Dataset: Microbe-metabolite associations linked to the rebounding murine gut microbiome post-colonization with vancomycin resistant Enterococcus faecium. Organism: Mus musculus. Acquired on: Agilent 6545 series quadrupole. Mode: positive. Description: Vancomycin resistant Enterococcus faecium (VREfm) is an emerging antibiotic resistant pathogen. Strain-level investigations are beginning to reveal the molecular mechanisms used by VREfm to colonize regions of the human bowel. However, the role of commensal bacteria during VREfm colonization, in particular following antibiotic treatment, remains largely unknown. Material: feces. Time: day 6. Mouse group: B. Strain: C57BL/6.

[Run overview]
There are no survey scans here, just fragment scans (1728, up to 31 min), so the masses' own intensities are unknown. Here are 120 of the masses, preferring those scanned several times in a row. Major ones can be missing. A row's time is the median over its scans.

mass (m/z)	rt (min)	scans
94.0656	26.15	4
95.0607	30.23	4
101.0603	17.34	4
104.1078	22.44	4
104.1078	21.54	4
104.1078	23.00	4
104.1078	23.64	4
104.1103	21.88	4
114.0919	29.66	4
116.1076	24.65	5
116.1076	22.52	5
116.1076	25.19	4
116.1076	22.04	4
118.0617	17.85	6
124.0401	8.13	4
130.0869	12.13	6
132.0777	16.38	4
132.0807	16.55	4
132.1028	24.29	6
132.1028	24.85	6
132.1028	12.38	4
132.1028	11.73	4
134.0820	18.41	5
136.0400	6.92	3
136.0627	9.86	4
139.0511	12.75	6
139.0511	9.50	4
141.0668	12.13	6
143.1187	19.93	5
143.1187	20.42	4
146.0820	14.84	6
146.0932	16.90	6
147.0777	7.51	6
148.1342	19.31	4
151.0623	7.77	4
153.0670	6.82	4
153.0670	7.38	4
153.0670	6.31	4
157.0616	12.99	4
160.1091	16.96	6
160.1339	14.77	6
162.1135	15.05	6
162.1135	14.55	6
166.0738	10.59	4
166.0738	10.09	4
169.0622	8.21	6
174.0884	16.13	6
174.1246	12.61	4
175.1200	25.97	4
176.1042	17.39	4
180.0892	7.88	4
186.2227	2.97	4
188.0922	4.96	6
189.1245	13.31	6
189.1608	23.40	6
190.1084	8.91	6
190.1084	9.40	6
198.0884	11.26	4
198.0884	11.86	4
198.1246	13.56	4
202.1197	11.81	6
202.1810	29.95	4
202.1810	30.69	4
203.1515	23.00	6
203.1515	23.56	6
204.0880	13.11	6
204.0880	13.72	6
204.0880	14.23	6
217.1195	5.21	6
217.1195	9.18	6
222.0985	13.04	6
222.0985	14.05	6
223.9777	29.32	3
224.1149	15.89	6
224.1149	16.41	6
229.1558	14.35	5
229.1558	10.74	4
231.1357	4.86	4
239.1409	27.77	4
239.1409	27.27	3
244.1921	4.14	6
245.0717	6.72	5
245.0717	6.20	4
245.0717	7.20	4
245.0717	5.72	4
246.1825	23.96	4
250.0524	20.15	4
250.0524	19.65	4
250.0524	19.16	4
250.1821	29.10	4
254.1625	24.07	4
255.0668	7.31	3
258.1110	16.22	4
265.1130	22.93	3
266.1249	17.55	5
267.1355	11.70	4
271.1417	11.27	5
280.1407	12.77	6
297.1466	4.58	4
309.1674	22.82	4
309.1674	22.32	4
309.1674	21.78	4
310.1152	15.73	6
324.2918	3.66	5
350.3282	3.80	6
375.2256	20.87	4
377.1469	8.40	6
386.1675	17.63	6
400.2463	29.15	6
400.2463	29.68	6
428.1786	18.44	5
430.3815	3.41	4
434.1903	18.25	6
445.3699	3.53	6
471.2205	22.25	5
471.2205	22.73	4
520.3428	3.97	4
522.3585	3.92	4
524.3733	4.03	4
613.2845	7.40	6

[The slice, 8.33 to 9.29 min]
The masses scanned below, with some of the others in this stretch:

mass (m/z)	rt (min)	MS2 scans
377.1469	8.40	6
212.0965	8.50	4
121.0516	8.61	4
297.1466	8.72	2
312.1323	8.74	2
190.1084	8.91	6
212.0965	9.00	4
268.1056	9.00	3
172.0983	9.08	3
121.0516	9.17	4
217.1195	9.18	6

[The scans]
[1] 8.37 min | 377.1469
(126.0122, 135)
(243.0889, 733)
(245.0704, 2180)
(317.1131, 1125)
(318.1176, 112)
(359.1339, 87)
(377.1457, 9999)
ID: Likely Riboflavin, Cc1cc2nc3c(=O)[nH]c(=O)nc-3n(CC(O)C(O)C(O)CO)c2cc1C or a close isomer (C17H20N4O6, [M+H]+). This scan alone may not settle the call. Confidence 0.82.
Assigned peaks:
  243.0889: C14H13NO3+•
  245.0704: C16H9N2O+
  317.1131: C16H17N2O5+
  359.1339: C17H19N4O5+
  377.1457: precursor
Candidates for C17H20N4O6 [M+H]+, with the chance of each:
  Riboflavin, Cc1cc2nc3c(=O)[nH]c(=O)nc-3n(CC(O)C(O)C(O)CO)c2cc1C: 0.42
  Cc1cc2nc(-c3nnco3)c(=O)n(CC(O)C(O)C(O)CO)c2cc1C: 0.07
  Cc1cccc2c1nc1c(=O)n(C)c(=O)nc-1n2CC(O)C(O)C(O)CO: 0.05
  Cc1cc2nc3[nH]c(=O)n(CC(O)C(O)C(O)CO)c(=O)c3nc2cc1C: 0.04
  something else: 0.42

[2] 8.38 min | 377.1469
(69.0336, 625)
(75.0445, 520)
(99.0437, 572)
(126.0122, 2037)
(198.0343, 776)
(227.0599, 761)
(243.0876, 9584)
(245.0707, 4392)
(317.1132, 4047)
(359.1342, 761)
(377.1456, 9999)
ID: [M+H]+ of C17H20N4O6; best candidate, uncertain: Riboflavin, Cc1cc2nc3c(=O)[nH]c(=O)nc-3n(CC(O)C(O)C(O)CO)c2cc1C. Confidence 0.59.
Assigned peaks:
  69.0336: C4H5O+
  75.0445: C3H7O2+
  99.0437: C5H7O2+
  243.0876: C12H11N4O2+
  245.0707: C16H9N2O+
  317.1132: C16H17N2O5+
  359.1342: C17H19N4O5+
  377.1456: precursor
Candidates for C17H20N4O6 [M+H]+, with the chance of each:
  Riboflavin, Cc1cc2nc3c(=O)[nH]c(=O)nc-3n(CC(O)C(O)C(O)CO)c2cc1C: 0.59
  Cc1cc2nc(-c3nnco3)c(=O)n(CC(O)C(O)C(O)CO)c2cc1C: 0.13
  Cc1cccc2c1nc1c(=O)n(C)c(=O)nc-1n2CC(O)C(O)C(O)CO: 0.05
  something else: 0.23

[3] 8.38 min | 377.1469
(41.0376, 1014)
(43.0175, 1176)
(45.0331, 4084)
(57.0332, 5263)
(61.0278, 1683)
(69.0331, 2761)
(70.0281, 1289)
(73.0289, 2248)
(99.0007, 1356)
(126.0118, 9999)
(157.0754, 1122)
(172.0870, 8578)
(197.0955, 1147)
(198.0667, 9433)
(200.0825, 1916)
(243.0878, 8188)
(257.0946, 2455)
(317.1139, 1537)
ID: [M+H]+ of C17H20N4O6; best candidate, uncertain: Riboflavin, Cc1cc2nc3c(=O)[nH]c(=O)nc-3n(CC(O)C(O)C(O)CO)c2cc1C. Confidence 0.52.
Assigned peaks:
  41.0376: C3H5+
  43.0175: C2H3O+
  45.0331: C2H5O+
  57.0332: C3H5O+
  61.0278: C2H5O2+
  69.0331: C4H5O+
  70.0281: C3H4NO+
  73.0289: C3H5O2+
  157.0754: C10H9N2+
  172.0870: C10H10N3+
  197.0955: C14H13O+
  198.0667: C11H8N3O+
  200.0825: C11H10N3O+
  243.0878: C12H11N4O2+
Candidates for C17H20N4O6 [M+H]+, with the chance of each:
  Riboflavin, Cc1cc2nc3c(=O)[nH]c(=O)nc-3n(CC(O)C(O)C(O)CO)c2cc1C: 0.52
  Cc1cc2nc(-c3nnco3)c(=O)n(CC(O)C(O)C(O)CO)c2cc1C: 0.09
  Cc1cccc2c1nc1c(=O)n(C)c(=O)nc-1n2CC(O)C(O)C(O)CO: 0.06
  Cc1cc2nc3[nH]c(=O)n(CC(O)C(O)C(O)CO)c(=O)c3nc2cc1C: 0.05
  something else: 0.28

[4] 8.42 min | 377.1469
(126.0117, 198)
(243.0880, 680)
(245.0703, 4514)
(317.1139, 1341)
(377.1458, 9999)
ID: Likely Riboflavin, Cc1cc2nc3c(=O)[nH]c(=O)nc-3n(CC(O)C(O)C(O)CO)c2cc1C or a close isomer (C17H20N4O6, [M+H]+). This scan alone may not settle the call. Confidence 0.82.
Assigned peaks:
  243.0880: C12H11N4O2+
  245.0703: C16H9N2O+
  377.1458: precursor
Candidates for C17H20N4O6 [M+H]+, with the chance of each:
  Riboflavin, Cc1cc2nc3c(=O)[nH]c(=O)nc-3n(CC(O)C(O)C(O)CO)c2cc1C: 0.42
  Cc1cc2nc(-c3nnco3)c(=O)n(CC(O)C(O)C(O)CO)c2cc1C: 0.07
  Cc1cccc2c1nc1c(=O)n(C)c(=O)nc-1n2CC(O)C(O)C(O)CO: 0.05
  Cc1cc2nc3[nH]c(=O)n(CC(O)C(O)C(O)CO)c(=O)c3nc2cc1C: 0.04
  something else: 0.42

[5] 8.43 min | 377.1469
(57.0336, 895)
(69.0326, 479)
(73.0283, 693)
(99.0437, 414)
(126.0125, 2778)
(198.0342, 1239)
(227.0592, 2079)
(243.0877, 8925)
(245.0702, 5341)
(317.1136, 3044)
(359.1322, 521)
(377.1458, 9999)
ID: [M+H]+ of C17H20N4O6; best candidate, uncertain: Riboflavin, Cc1cc2nc3c(=O)[nH]c(=O)nc-3n(CC(O)C(O)C(O)CO)c2cc1C. Confidence 0.59.
Assigned peaks:
  57.0336: C3H5O+
  69.0326: C4H5O+
  73.0283: C3H5O2+
  99.0437: C5H7O2+
  243.0877: C12H11N4O2+
  245.0702: C16H9N2O+
  317.1136: C16H17N2O5+
  377.1458: precursor
Candidates for C17H20N4O6 [M+H]+, with the chance of each:
  Riboflavin, Cc1cc2nc3c(=O)[nH]c(=O)nc-3n(CC(O)C(O)C(O)CO)c2cc1C: 0.59
  Cc1cc2nc(-c3nnco3)c(=O)n(CC(O)C(O)C(O)CO)c2cc1C: 0.08
  Cc1cccc2c1nc1c(=O)n(C)c(=O)nc-1n2CC(O)C(O)C(O)CO: 0.07
  Cc1cc2nc3[nH]c(=O)n(CC(O)C(O)C(O)CO)c(=O)c3nc2cc1C: 0.05
  something else: 0.21

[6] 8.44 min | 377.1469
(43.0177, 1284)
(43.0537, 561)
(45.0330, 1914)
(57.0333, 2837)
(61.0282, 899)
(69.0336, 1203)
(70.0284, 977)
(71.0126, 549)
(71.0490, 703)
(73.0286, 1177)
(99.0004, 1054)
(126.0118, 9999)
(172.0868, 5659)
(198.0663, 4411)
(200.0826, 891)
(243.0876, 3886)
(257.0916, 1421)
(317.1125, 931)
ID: [M+H]+ of C17H20N4O6; best candidate, uncertain: Riboflavin, Cc1cc2nc3c(=O)[nH]c(=O)nc-3n(CC(O)C(O)C(O)CO)c2cc1C. Confidence 0.52.
Assigned peaks:
  43.0177: C2H3O+
  43.0537: C3H7+
  45.0330: C2H5O+
  57.0333: C3H5O+
  61.0282: C2H5O2+
  69.0336: C4H5O+
  70.0284: C3H4NO+
  71.0126: C3H3O2+
  71.0490: C4H7O+
  73.0286: C3H5O2+
  172.0868: C10H10N3+
  198.0663: C11H8N3O+
  243.0876: C12H11N4O2+
  257.0916: C14H13N2O3+
  317.1125: C16H17N2O5+
Candidates for C17H20N4O6 [M+H]+, with the chance of each:
  Riboflavin, Cc1cc2nc3c(=O)[nH]c(=O)nc-3n(CC(O)C(O)C(O)CO)c2cc1C: 0.52
  Cc1cc2nc(-c3nnco3)c(=O)n(CC(O)C(O)C(O)CO)c2cc1C: 0.09
  Cc1cccc2c1nc1c(=O)n(C)c(=O)nc-1n2CC(O)C(O)C(O)CO: 0.06
  Cc1cc2nc3[nH]c(=O)n(CC(O)C(O)C(O)CO)c(=O)c3nc2cc1C: 0.05
  something else: 0.28

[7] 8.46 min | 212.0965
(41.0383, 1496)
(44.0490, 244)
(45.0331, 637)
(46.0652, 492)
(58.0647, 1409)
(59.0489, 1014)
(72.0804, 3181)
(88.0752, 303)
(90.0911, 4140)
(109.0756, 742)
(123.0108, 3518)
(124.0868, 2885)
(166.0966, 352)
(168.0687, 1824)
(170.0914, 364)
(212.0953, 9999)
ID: Ion formula C7H18NO4S+; adduct and structure open. Confidence 1.00.
Assigned peaks:
  41.0383: C3H5+
  44.0490: C2H6N+
  45.0331: C2H5O+
  46.0652: C2H8N+
  58.0647: C3H8N+
  59.0489: C3H7O+
  72.0804: C4H10N+
  88.0752: C4H10NO+
  90.0911: C4H12NO+
  123.0108: C3H7O3S+
  168.0687: C5H14NO3S+
  212.0953: precursor

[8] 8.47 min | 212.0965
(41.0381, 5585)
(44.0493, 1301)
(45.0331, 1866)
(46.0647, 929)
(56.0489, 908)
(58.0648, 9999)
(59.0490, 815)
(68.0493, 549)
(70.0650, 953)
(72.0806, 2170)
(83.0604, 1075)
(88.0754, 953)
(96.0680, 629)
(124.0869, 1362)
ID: [M]+ of C7H18NO4S, probably C[N+](C)(CCO)CCCS(=O)(=O)[O-]. Confidence 0.81. Class: Organic sulfonic acids and derivatives.
Assigned peaks:
  41.0381: C3H5+
  44.0493: C2H6N+
  45.0331: C2H5O+
  46.0647: C2H8N+
  56.0489: C3H6N+
  58.0648: C3H8N+ dimethyliminium
  59.0490: C3H7O+
  68.0493: C4H6N+
  70.0650: C4H8N+
  72.0806: C4H10N+
  88.0754: C4H10NO+
Candidates for C7H17NO4S [M]+, with the chance of each:
  C[N+](C)(CCO)CCCS(=O)(=O)[O-]: 0.81
  something else: 0.19

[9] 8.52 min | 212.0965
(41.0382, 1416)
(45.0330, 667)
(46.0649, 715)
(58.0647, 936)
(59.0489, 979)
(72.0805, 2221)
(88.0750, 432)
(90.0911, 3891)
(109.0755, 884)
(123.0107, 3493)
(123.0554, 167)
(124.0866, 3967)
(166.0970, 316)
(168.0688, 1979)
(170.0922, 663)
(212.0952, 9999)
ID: Ion formula C7H18NO4S+; adduct and structure open. Confidence 1.00.
Assigned peaks:
  41.0382: C3H5+
  45.0330: C2H5O+
  46.0649: C2H8N+
  58.0647: C3H8N+
  59.0489: C3H7O+
  72.0805: C4H10N+
  88.0750: C4H10NO+
  90.0911: C4H12NO+
  123.0107: C3H7O3S+
  168.0688: C5H14NO3S+
  212.0952: precursor

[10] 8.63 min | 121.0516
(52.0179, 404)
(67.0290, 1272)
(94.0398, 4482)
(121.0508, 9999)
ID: [M+H]+ of C5H4N4, probably Purine, c1ncc2nc[nH]c2n1. Confidence 0.86.
Assigned peaks:
  52.0179: C3H2N+
  67.0290: C3H3N2+
  94.0398: C4H4N3+
  121.0508: precursor
Candidates for C5H4N4 [M+H]+, with the chance of each:
  Purine, c1ncc2nc[nH]c2n1: 0.86
  something else: 0.14

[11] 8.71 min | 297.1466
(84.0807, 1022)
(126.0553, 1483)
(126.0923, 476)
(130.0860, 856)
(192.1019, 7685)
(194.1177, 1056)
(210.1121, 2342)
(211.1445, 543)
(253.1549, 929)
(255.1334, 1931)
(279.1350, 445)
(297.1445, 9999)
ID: Likely formula C14H20N2O5 ([M+H]+, ion C14H21N2O5+). Confidence 0.97.
Assigned peaks:
  84.0807: C5H10N+
  126.0553: C6H8NO2+
  130.0860: C6H12NO2+
  192.1019: C11H14NO2+
  194.1177: C11H16NO2+
  210.1121: C11H16NO3+
  211.1445: C11H19N2O2+
  253.1549: C13H21N2O3+
  255.1334: C12H19N2O4+
  297.1445: precursor
Candidates for C14H20N2O5 [M+H]+, with the chance of each:
  CC(=O)NC(CCCCn1cc(O)c(=O)cc1C)C(=O)O (in silico): 0.07
  CC(=O)NC(CCCCn1ccc(=O)c(O)c1C)C(=O)O (in silico): 0.05
  CC(=O)NC(CCCCNCC(=O)c1ccco1)C(=O)O (in silico): 0.04
  something else: 0.84

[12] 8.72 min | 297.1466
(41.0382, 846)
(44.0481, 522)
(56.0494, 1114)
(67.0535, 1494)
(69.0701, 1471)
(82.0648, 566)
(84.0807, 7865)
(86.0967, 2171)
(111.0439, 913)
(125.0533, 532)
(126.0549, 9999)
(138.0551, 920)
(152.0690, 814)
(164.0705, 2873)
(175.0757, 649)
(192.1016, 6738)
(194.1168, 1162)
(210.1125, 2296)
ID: Best ion formula, uncertain: C14H21N2O5+. Confidence 0.69.
Assigned peaks:
  41.0382: C3H5+
  56.0494: C3H6N+
  67.0535: C5H7+
  69.0701: C5H9+
  82.0648: C5H8N+
  84.0807: C5H10N+
  86.0967: C5H12N+
  111.0439: C6H7O2+
  126.0549: C6H8NO2+
  138.0551: C7H8NO2+
  164.0705: C9H10NO2+
  175.0757: C11H11O2+
  192.1016: C11H14NO2+
  194.1168: C11H16NO2+
  210.1125: C11H16NO3+
Candidates for C14H20N2O5 [M+H]+, with the chance of each:
  CC(=O)NC(CCCCn1cc(O)c(=O)cc1C)C(=O)O (in silico): 0.09
  CC(=O)NC(CCCCn1ccc(=O)c(O)c1C)C(=O)O (in silico): 0.07
  something else: 0.84

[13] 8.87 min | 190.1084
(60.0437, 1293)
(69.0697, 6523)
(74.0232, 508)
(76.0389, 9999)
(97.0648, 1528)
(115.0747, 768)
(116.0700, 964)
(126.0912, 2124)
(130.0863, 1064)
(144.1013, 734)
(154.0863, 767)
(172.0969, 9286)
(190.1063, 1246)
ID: Ion formula C8H16NO4+; adduct and structure open. Confidence 1.00. Class: Carboxylic acids and derivatives.
Assigned peaks:
  60.0437: C2H6NO+
  69.0697: C5H9+
  74.0232: C2H4NO2+
  76.0389: C2H6NO2+
  97.0648: C6H9O+
  115.0747: C6H11O2+
  116.0700: C5H10NO2+
  126.0912: C7H12NO+
  130.0863: C6H12NO2+
  144.1013: C7H14NO2+
  154.0863: C8H12NO2+
  172.0969: C8H14NO3+
  190.1063: precursor

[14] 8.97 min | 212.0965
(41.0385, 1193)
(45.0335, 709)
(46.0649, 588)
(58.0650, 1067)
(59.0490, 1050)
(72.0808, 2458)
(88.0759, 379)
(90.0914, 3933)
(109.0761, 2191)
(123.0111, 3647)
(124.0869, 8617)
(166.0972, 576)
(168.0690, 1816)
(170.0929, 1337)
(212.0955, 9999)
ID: Best ion formula, uncertain: C7H18NO4S+. Confidence 0.64.
Assigned peaks:
  41.0385: C3H5+
  45.0335: C2H5O+
  46.0649: C2H8N+
  58.0650: C3H8N+
  59.0490: C3H7O+
  72.0808: C4H10N+
  88.0759: C4H10NO+
  90.0914: C4H12NO+
  123.0111: C3H7O3S+
  168.0690: C5H14NO3S+
  212.0955: precursor
Candidates for C7H17NO4S [M]+, with the chance of each:
  C[N+](C)(CCO)CCCS(=O)(=O)[O-]: 0.51
  something else: 0.49

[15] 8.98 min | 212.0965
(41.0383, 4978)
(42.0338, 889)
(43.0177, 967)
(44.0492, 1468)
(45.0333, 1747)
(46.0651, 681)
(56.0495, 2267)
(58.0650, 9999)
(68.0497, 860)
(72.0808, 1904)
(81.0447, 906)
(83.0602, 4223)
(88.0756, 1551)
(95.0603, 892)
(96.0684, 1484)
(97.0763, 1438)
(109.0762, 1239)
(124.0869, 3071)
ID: [M]+ of C7H18NO4S, probably C[N+](C)(CCO)CCCS(=O)(=O)[O-]. Confidence 0.78.
Assigned peaks:
  41.0383: C3H5+
  42.0338: C2H4N+
  43.0177: C2H3O+
  44.0492: C2H6N+
  45.0333: C2H5O+
  46.0651: C2H8N+
  56.0495: C3H6N+
  58.0650: C3H8N+ dimethyliminium
  68.0497: C4H6N+
  72.0808: C4H10N+
  88.0756: C4H10NO+
Candidates for C7H17NO4S [M]+, with the chance of each:
  C[N+](C)(CCO)CCCS(=O)(=O)[O-]: 0.78
  something else: 0.22

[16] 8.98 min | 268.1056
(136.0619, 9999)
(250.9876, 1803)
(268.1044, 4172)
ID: Likely formula C10H13N5O4 ([M+H]+, ion C10H14N5O4+). Confidence 0.76.
Assigned peaks:
  136.0619: C5H6N5+
  268.1044: precursor
Candidates for C10H13N5O4 [M+H]+, with the chance of each:
  2-(hydroxymethyl)-5-(2-imino-1H-purin-9-yl)oxolane-3,4-diol, N=c1nc2c(c[nH]1)ncn2C1OC(CO)C(O)C1O: 0.16
  2-(6-aminopurin-9-yl)-5-methoxyoxolane-3,4-diol, COC1OC(n2cnc3c(N)ncnc32)C(O)C1O: 0.11
  Adenosine, Nc1ncnc2c1ncn2C1OC(CO)C(O)C1O: 0.07
  something else: 0.66

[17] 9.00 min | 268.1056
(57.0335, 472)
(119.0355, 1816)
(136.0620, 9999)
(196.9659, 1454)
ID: Adenosine, C10H13N5O4, [M+H]+, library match (level 2). SMILES Nc1ncnc2c1ncn2C1OC(CO)C(O)C1O.
Assigned peaks:
  57.0335: C3H5O+
  119.0355: C5H3N4+
  136.0620: C5H6N5+ protonated adenine

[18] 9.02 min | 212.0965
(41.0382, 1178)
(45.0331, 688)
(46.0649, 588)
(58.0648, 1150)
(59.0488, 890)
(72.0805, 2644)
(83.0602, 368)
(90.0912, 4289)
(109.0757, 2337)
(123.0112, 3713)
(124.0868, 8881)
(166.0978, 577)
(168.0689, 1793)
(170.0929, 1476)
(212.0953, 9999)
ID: Ion formula C7H18NO4S+; adduct and structure open. This scan alone may not settle the call. Confidence 0.98.
Assigned peaks:
  41.0382: C3H5+
  45.0331: C2H5O+
  46.0649: C2H8N+
  58.0648: C3H8N+
  59.0488: C3H7O+
  72.0805: C4H10N+
  90.0912: C4H12NO+
  123.0112: C3H7O3S+
  168.0689: C5H14NO3S+
  212.0953: precursor

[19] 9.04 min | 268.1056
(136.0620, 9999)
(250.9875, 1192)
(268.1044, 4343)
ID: Likely formula C10H13N5O4 ([M+H]+, ion C10H14N5O4+). Confidence 0.71.
Assigned peaks:
  136.0620: C5H6N5+
  268.1044: precursor
Candidates for C10H13N5O4 [M+H]+, with the chance of each:
  2-(hydroxymethyl)-5-(2-imino-1H-purin-9-yl)oxolane-3,4-diol, N=c1nc2c(c[nH]1)ncn2C1OC(CO)C(O)C1O: 0.13
  2-(6-aminopurin-9-yl)-5-methoxyoxolane-3,4-diol, COC1OC(n2cnc3c(N)ncnc32)C(O)C1O: 0.11
  Adenosine, Nc1ncnc2c1ncn2C1OC(CO)C(O)C1O: 0.08
  2-(hydroxymethyl)-5-(6-imino-7H-purin-1-yl)oxolane-3,4-diol, N=c1c2[nH]cnc2ncn1C1OC(CO)C(O)C1O: 0.04
  something else: 0.64

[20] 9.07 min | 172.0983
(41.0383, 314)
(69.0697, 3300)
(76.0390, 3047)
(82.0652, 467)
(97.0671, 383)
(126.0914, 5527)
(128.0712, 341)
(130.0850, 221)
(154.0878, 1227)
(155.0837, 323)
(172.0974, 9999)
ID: Ion formula C8H14NO3+; adduct and structure open. Confidence 1.00.
Assigned peaks:
  41.0383: C3H5+
  69.0697: C5H9+
  76.0390: C2H6NO2+
  82.0652: C5H8N+
  126.0914: C7H12NO+
  128.0712: C6H10NO2+
  172.0974: precursor

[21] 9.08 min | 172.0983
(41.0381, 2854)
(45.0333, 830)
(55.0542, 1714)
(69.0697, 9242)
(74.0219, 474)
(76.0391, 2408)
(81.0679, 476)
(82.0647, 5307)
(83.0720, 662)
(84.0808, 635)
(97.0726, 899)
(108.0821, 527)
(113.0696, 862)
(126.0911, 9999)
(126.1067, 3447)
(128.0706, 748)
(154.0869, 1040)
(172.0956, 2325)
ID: Ion formula C8H14NO3+; adduct and structure open. This scan alone may not settle the call. Confidence 0.98.
Assigned peaks:
  41.0381: C3H5+
  45.0333: C2H5O+
  55.0542: C4H7+
  69.0697: C5H9+
  76.0391: C2H6NO2+
  82.0647: C5H8N+
  84.0808: C5H10N+
  126.0911: C7H12NO+
  128.0706: C6H10NO2+
  154.0869: C8H12NO2+
  172.0956: precursor

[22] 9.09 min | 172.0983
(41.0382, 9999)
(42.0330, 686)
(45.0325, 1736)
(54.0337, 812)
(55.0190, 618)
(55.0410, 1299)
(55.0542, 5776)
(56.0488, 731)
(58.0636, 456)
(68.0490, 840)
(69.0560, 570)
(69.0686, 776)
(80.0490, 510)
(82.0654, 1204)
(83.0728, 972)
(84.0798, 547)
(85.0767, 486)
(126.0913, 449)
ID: Best ion formula, uncertain: C8H14NO3+. This ion alone may not settle the call. Confidence 0.85.
Assigned peaks:
  41.0382: C3H5+
  42.0330: C2H4N+
  45.0325: C2H5O+
  54.0337: C3H4N+
  55.0542: C4H7+
  56.0488: C3H6N+
  68.0490: C4H6N+
  80.0490: C5H6N+
  82.0654: C5H8N+
  84.0798: C5H10N+
  126.0913: C7H12NO+

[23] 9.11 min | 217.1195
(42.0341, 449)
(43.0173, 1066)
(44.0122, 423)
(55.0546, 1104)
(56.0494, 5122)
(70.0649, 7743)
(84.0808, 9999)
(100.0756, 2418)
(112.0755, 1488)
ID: Tentatively 2,5-Bis(acetylamino)pentanoic acid, CC(=O)NCCCC(NC(C)=O)C(=O)O or a related isomer (C9H16N2O4, [M+H]+). Confidence 0.63.
Assigned peaks:
  42.0341: C2H4N+
  43.0173: C2H3O+
  44.0122: CH2NO+
  55.0546: C4H7+
  56.0494: C3H6N+
  70.0649: C4H8N+
  84.0808: C5H10N+
  100.0756: C5H10NO+
  112.0755: C6H10NO+
Candidates for C9H16N2O4 [M+H]+, with the chance of each:
  2,5-Bis(acetylamino)pentanoic acid, CC(=O)NCCCC(NC(C)=O)C(=O)O: 0.21
  2-acetamido-6-formamidohexanoic acid, CC(=O)NC(CCCCNC=O)C(=O)O (in silico): 0.05
  6-acetamido-2-formamidohexanoic acid, CC(=O)NCCCCC(NC=O)C(=O)O: 0.04
  something else: 0.70

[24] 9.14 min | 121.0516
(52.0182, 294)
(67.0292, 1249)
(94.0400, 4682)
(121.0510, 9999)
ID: [M+H]+ of C5H4N4, probably Purine, c1ncc2nc[nH]c2n1. Confidence 0.86.
Assigned peaks:
  52.0182: C3H2N+
  67.0292: C3H3N2+
  94.0400: C4H4N3+
  121.0510: precursor
Candidates for C5H4N4 [M+H]+, with the chance of each:
  Purine, c1ncc2nc[nH]c2n1: 0.86
  something else: 0.14

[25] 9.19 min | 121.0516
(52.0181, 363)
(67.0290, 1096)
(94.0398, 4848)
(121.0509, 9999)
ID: [M+H]+ of C5H4N4, probably Purine, c1ncc2nc[nH]c2n1. Confidence 0.86.
Assigned peaks:
  52.0181: C3H2N+
  67.0290: C3H3N2+
  94.0398: C4H4N3+
  121.0509: precursor
Candidates for C5H4N4 [M+H]+, with the chance of each:
  Purine, c1ncc2nc[nH]c2n1: 0.86
  something else: 0.14

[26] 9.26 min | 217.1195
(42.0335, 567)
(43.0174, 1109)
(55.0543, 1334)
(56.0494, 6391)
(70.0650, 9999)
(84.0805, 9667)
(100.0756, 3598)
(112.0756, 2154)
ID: Tentatively 2,5-Bis(acetylamino)pentanoic acid, CC(=O)NCCCC(NC(C)=O)C(=O)O or a related isomer (C9H16N2O4, [M+H]+). Confidence 0.63.
Assigned peaks:
  42.0335: C2H4N+
  43.0174: C2H3O+
  55.0543: C4H7+
  56.0494: C3H6N+
  70.0650: C4H8N+
  84.0805: C5H10N+
  100.0756: C5H10NO+
  112.0756: C6H10NO+
Candidates for C9H16N2O4 [M+H]+, with the chance of each:
  2,5-Bis(acetylamino)pentanoic acid, CC(=O)NCCCC(NC(C)=O)C(=O)O: 0.21
  2-acetamido-6-formamidohexanoic acid, CC(=O)NC(CCCCNC=O)C(=O)O (in silico): 0.05
  6-acetamido-2-formamidohexanoic acid, CC(=O)NCCCCC(NC=O)C(=O)O: 0.04
  something else: 0.70

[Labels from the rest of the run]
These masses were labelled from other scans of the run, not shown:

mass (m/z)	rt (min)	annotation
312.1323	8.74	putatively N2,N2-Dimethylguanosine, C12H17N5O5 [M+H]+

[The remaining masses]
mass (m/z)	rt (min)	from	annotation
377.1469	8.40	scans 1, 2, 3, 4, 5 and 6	likely Riboflavin or an isomer, C17H20N4O6 [M+H]+
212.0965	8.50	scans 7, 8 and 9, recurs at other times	likely C[N+](C)(CCO)CCCS(=O)(=O)[O-], C7H18NO4S [M]+, usually a lab contaminant (perhaps background, or a peak's tail)
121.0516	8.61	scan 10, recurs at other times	likely Purine, C5H4N4 [M+H]+ (perhaps background, or a peak's tail)
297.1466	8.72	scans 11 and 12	probably C14H20N2O5 [M+H]+
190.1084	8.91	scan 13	C8H16NO4+
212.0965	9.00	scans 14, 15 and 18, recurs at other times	likely C[N+](C)(CCO)CCCS(=O)(=O)[O-], C7H18NO4S [M]+, usually a lab contaminant (perhaps background, or a peak's tail)
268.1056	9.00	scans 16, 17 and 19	putatively Adenosine, C10H13N5O4 [M+H]+
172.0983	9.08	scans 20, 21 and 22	C8H14NO3+
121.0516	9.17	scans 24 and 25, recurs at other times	likely Purine, C5H4N4 [M+H]+ (perhaps background, or a peak's tail)
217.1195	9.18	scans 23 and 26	tentatively 2,5-Bis(acetylamino)pentanoic acid or an isomer, C9H16N2O4 [M+H]+